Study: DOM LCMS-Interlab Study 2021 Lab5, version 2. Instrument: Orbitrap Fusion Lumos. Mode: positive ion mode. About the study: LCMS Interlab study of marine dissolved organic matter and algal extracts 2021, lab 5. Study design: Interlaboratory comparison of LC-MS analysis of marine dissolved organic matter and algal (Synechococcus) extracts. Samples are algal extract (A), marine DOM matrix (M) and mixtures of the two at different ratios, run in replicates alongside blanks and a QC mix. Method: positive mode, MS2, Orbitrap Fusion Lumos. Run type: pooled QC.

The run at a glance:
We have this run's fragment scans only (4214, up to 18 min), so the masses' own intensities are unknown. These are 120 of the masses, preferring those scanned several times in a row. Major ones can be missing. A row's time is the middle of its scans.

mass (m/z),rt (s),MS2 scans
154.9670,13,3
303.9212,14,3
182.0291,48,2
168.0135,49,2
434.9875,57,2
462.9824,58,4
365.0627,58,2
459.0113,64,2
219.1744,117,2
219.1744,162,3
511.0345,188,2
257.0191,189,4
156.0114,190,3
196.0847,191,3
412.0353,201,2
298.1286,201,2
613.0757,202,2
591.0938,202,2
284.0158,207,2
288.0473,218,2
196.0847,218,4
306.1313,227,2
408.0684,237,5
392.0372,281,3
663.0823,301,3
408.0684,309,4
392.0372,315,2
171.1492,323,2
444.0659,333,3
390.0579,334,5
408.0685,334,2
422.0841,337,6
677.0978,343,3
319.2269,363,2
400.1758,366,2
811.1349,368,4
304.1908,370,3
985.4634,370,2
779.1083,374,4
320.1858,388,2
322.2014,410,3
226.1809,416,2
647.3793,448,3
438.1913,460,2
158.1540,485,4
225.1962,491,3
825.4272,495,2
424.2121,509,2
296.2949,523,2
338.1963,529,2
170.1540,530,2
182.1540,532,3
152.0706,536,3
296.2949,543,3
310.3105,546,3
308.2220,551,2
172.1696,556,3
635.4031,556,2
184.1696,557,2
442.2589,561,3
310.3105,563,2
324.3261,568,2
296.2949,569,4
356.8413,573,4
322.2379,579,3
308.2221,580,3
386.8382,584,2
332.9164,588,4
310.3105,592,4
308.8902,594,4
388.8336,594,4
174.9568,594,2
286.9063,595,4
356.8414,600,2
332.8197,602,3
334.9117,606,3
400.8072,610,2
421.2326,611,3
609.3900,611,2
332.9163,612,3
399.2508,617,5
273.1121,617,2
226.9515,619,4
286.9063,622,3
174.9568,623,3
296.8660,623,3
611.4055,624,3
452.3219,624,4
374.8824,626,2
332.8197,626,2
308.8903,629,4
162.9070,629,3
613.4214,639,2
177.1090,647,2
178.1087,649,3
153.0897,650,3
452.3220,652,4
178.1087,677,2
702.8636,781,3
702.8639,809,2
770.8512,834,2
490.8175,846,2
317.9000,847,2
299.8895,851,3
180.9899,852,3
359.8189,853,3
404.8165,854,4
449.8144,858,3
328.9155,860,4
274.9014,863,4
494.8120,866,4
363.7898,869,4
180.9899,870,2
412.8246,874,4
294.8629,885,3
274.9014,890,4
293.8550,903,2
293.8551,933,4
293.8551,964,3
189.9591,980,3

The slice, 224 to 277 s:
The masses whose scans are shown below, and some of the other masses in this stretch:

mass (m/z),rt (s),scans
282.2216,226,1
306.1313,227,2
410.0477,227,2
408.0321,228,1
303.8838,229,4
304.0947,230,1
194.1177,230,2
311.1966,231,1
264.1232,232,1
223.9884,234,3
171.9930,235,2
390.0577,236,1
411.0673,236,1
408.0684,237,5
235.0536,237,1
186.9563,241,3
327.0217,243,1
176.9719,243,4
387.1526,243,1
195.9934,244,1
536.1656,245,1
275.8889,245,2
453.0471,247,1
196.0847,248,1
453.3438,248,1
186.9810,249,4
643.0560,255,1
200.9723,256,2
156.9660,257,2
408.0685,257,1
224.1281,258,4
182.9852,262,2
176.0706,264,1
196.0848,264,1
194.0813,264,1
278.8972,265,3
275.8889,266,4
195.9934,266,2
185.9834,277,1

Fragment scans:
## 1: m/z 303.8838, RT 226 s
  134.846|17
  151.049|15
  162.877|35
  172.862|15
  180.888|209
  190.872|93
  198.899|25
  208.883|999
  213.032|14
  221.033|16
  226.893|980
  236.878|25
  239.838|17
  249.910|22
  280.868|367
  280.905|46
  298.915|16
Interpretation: Likely inorganic or metal-containing ion. Estimated probability 0.80.

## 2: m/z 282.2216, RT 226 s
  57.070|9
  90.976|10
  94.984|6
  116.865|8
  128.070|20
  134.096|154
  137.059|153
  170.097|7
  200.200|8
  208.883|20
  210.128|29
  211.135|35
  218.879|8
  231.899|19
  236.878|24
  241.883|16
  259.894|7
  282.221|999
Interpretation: C20H28N+; most likely C20H27N as [M+H]+. No structure assigned.

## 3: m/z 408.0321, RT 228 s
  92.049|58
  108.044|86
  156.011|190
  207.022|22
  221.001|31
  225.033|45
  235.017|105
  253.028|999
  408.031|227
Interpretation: C16H14N3O6S2+; most likely C16H13N3O6S2 as [M+H]+. No structure assigned. Estimated probability 0.86. Class: Benzene and substituted derivatives.
Annotated peaks: 92.049 C6H6N+ | 108.044 C6H6NO+ | 156.011 C6H6NO2S+ | 225.033 C9H9N2O3S+ | 235.017 C10H7N2O3S+ | 253.028 C10H9N2O4S+ | 408.031 C16H14N3O6S2+ (precursor)

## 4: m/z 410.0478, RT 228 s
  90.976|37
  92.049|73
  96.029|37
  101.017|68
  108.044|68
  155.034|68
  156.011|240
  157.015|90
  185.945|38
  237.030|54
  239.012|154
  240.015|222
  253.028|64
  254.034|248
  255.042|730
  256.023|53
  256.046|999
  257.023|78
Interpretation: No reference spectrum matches. No formula scored well. Fragments with one fitting formula: 155.034 C7H7O4+, 108.044 C6H6NO+, 92.049 C6H6N+.

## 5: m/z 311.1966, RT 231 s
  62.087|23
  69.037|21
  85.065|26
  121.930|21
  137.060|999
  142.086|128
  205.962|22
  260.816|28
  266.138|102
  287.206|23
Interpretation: C16H27N2O4+; most likely C16H23NO4 as [M+NH4]+. No structure assigned. Estimated probability 0.72.
Annotated peaks: 137.060 C8H9O2+ | 142.086 C7H12NO2+ | 266.138 C14H20NO4+

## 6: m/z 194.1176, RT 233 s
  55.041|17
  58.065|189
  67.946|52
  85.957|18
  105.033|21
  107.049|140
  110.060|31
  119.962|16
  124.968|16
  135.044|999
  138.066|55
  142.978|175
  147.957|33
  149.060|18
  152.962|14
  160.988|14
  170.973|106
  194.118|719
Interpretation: C11H16NO2+; most likely C11H16NO2 as [M]+. No structure assigned. Estimated probability 0.84.
Annotated peaks: 58.065 C3H8N+ | 107.049 C7H7O+ | 135.044 C8H7O2+ | 194.118 C11H16NO2+ (precursor)
Chance of each structure for C11H16NO2 [M]+: (4-carboxyphenyl)methyl-trimethylazanium, C[N+](C)(C)Cc1ccc(C(=O)O)cc1 56% | (3-carboxyphenyl)methyl-trimethylazanium, C[N+](C)(C)Cc1cccc(C(=O)O)c1 6% | not listed 38%

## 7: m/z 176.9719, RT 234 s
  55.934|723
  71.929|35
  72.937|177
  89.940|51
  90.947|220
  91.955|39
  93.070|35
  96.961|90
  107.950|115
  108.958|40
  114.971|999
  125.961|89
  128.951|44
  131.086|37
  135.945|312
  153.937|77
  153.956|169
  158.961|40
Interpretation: Likely inorganic or metal-containing ion. Estimated probability 0.80.

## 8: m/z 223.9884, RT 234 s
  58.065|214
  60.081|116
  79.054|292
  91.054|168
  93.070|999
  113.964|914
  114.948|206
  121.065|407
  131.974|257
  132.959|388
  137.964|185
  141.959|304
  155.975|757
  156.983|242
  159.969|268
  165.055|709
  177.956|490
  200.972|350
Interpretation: Likely inorganic or metal-containing ion. Estimated probability 0.80.

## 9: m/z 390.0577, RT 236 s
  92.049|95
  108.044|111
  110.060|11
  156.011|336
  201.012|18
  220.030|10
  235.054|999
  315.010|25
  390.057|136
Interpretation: C17H16N3O4S2+; most likely C17H15N3O4S2 as [M+H]+. No structure assigned. Estimated probability 0.87. Class: Benzene and substituted derivatives.
Annotated peaks: 92.049 C6H6N+ | 108.044 C6H6NO+ | 156.011 C6H6NO2S+ | 235.054 C11H11N2O2S+ | 390.057 C17H16N3O4S2+ (precursor)

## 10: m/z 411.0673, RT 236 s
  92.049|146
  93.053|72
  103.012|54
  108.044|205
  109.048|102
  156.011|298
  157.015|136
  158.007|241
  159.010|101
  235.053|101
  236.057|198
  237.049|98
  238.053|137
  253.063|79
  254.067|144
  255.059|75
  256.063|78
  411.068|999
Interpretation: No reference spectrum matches. No formula scored well. Fragments with one fitting formula: 108.044 C6H6NO+, 92.049 C6H6N+.

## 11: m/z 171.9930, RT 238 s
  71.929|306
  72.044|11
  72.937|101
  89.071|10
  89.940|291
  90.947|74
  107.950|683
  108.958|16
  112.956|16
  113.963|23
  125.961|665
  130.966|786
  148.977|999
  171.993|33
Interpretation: Likely inorganic or metal-containing ion. Estimated probability 0.80.

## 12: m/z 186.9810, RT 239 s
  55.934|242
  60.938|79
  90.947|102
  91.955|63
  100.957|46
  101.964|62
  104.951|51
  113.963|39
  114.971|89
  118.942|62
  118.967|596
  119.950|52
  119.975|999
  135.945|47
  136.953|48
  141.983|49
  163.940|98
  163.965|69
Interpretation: Likely inorganic or metal-containing ion. Estimated probability 0.80.

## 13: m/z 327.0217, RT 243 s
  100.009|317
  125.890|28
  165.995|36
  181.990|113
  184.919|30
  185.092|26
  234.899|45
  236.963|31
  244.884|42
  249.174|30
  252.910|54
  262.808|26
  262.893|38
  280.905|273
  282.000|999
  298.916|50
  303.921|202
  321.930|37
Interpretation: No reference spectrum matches. Candidate ion formulas, none certain: C11H11N4O4S2+, score 0.60. The first would be C11H10N4O4S2 as [M+H]+. Assuming C11H11N4O4S2+: assigned product ions: 282.000 C10H8N3O3S2+, 181.990 C7H4NO3S+. Precursor loses CH3NO to 282.000.

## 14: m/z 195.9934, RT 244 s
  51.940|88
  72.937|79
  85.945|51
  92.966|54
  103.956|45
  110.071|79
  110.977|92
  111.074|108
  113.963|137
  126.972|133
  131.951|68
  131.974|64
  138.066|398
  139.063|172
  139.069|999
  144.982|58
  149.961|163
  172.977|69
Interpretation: Likely inorganic or metal-containing ion. Estimated probability 0.80.

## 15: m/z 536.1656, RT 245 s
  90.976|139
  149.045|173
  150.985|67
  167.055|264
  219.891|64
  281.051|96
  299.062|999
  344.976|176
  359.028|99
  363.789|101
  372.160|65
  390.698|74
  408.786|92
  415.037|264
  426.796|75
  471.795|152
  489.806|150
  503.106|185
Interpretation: Likely siloxane background ion. Estimated probability 0.95.

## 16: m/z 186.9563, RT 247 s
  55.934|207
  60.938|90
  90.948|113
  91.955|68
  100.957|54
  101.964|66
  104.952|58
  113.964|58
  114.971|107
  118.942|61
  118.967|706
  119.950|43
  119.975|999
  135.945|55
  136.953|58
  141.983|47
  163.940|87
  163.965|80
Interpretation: Likely inorganic or metal-containing ion. Estimated probability 0.80.

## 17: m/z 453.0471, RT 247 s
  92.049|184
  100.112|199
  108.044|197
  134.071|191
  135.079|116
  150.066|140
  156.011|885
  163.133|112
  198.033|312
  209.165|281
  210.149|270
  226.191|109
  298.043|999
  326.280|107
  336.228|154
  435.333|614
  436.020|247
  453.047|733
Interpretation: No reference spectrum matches. No formula scored well. Precursor loses NH3 to 436.020. Fragments with one fitting formula: 163.133 C8H19O3+, 134.071 C7H8N3+, 108.044 C6H6NO+, 100.112 C6H14N+, 92.049 C6H6N+.

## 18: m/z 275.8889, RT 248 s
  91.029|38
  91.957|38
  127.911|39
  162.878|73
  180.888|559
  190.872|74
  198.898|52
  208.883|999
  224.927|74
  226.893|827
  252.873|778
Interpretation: Likely inorganic or metal-containing ion. Estimated probability 0.80.

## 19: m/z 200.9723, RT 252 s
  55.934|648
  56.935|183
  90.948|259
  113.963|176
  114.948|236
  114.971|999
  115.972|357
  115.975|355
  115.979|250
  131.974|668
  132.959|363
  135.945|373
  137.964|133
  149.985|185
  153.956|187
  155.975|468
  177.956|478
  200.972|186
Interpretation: Likely inorganic or metal-containing ion. Estimated probability 0.80.

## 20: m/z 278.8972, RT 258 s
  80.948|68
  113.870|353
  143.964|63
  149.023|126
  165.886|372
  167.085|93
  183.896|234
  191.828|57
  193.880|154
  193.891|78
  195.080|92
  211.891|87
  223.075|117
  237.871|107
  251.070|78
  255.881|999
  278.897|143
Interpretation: Likely inorganic or metal-containing ion. Estimated probability 0.80.

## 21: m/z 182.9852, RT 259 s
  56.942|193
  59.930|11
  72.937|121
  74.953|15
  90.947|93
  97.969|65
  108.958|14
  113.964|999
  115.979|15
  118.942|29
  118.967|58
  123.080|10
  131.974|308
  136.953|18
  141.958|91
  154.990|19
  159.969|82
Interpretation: Likely inorganic or metal-containing ion. Estimated probability 0.80.

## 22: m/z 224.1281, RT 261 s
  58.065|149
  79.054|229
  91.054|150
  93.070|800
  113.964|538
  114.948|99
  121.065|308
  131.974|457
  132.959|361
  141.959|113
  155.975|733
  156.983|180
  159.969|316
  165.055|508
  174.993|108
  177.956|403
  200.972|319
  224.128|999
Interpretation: Ion formula C12H18NO3+; adduct and structure open. Some main peaks are unassigned, so the spectrum may be mixed.

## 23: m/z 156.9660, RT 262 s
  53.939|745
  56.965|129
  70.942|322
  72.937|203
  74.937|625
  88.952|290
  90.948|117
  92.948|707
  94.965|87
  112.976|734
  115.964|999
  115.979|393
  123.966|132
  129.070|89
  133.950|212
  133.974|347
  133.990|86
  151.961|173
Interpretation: Likely inorganic or metal-containing ion. Estimated probability 0.80.

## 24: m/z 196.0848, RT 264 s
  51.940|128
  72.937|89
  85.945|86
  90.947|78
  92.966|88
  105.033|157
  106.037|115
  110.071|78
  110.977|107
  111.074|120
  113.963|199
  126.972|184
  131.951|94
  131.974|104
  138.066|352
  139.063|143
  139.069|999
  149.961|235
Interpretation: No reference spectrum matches. No formula scored well.

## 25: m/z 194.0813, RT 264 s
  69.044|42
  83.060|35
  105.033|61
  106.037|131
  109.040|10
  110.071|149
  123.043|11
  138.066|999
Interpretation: Ion formula C10H12NO3+; adduct and structure open. This ion alone may not settle the call.

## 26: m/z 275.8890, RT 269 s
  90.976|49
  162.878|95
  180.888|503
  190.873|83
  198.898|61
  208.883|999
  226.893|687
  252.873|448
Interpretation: Likely inorganic or metal-containing ion. Estimated probability 0.80.

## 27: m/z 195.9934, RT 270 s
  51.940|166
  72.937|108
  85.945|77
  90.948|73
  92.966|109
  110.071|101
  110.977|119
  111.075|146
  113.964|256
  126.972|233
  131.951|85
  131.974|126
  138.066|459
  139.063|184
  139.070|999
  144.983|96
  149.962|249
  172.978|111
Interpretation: Likely inorganic or metal-containing ion. Estimated probability 0.80.

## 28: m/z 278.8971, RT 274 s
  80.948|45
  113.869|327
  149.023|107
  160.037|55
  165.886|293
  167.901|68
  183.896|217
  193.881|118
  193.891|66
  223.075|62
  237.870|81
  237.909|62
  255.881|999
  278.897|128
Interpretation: Likely inorganic or metal-containing ion. Estimated probability 0.80.

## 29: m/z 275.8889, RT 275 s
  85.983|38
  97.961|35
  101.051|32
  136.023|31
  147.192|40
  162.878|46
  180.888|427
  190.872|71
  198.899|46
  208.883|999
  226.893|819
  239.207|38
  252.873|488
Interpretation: Likely inorganic or metal-containing ion. Estimated probability 0.80.

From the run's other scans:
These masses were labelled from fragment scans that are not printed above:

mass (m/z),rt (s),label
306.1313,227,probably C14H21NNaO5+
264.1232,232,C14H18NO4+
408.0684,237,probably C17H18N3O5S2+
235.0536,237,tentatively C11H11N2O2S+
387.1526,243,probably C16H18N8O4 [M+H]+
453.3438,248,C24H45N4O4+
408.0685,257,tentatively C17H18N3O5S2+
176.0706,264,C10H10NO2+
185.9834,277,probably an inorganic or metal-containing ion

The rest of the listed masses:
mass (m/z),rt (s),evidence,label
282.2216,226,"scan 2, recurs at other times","probably C20H27N [M+H]+ (perhaps background, or a peak's tail)"
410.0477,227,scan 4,unassigned
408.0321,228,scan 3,probably C16H13N3O6S2 [M+H]+
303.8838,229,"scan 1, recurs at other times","probably an inorganic or metal-containing ion (perhaps background, or a peak's tail)"
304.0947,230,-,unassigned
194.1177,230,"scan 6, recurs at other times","probably C11H16NO2 [M]+ (perhaps background, or a peak's tail)"
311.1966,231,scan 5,probably C16H23NO4 [M+NH4]+
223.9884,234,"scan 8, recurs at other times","probably an inorganic or metal-containing ion (perhaps background, or a peak's tail)"
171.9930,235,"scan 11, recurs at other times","probably an inorganic or metal-containing ion (perhaps background, or a peak's tail)"
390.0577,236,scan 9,probably C17H15N3O4S2 [M+H]+
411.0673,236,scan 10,unassigned
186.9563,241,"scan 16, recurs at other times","probably an inorganic or metal-containing ion (perhaps background, or a peak's tail)"
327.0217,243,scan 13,unassigned
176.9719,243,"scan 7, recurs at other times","probably an inorganic or metal-containing ion (perhaps background, or a peak's tail)"
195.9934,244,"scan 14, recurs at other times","probably an inorganic or metal-containing ion (perhaps background, or a peak's tail)"
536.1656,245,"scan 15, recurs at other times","probably a siloxane background ion (perhaps background, or a peak's tail)"
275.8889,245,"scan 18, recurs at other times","probably an inorganic or metal-containing ion (perhaps background, or a peak's tail)"
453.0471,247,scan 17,unassigned
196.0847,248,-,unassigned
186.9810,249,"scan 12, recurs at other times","probably an inorganic or metal-containing ion (perhaps background, or a peak's tail)"
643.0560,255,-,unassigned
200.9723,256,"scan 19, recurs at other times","probably an inorganic or metal-containing ion (perhaps background, or a peak's tail)"
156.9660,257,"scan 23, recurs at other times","probably an inorganic or metal-containing ion (perhaps background, or a peak's tail)"
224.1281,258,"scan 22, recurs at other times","probably C12H18NO3+ (the spectrum may be mixed) (perhaps background, or a peak's tail)"
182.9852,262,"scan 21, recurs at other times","probably an inorganic or metal-containing ion (perhaps background, or a peak's tail)"
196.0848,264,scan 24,unassigned
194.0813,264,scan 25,probably C10H12NO3+
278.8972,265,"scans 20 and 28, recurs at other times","probably an inorganic or metal-containing ion (perhaps background, or a peak's tail)"
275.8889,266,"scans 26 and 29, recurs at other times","probably an inorganic or metal-containing ion (perhaps background, or a peak's tail)"
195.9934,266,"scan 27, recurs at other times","probably an inorganic or metal-containing ion (perhaps background, or a peak's tail)"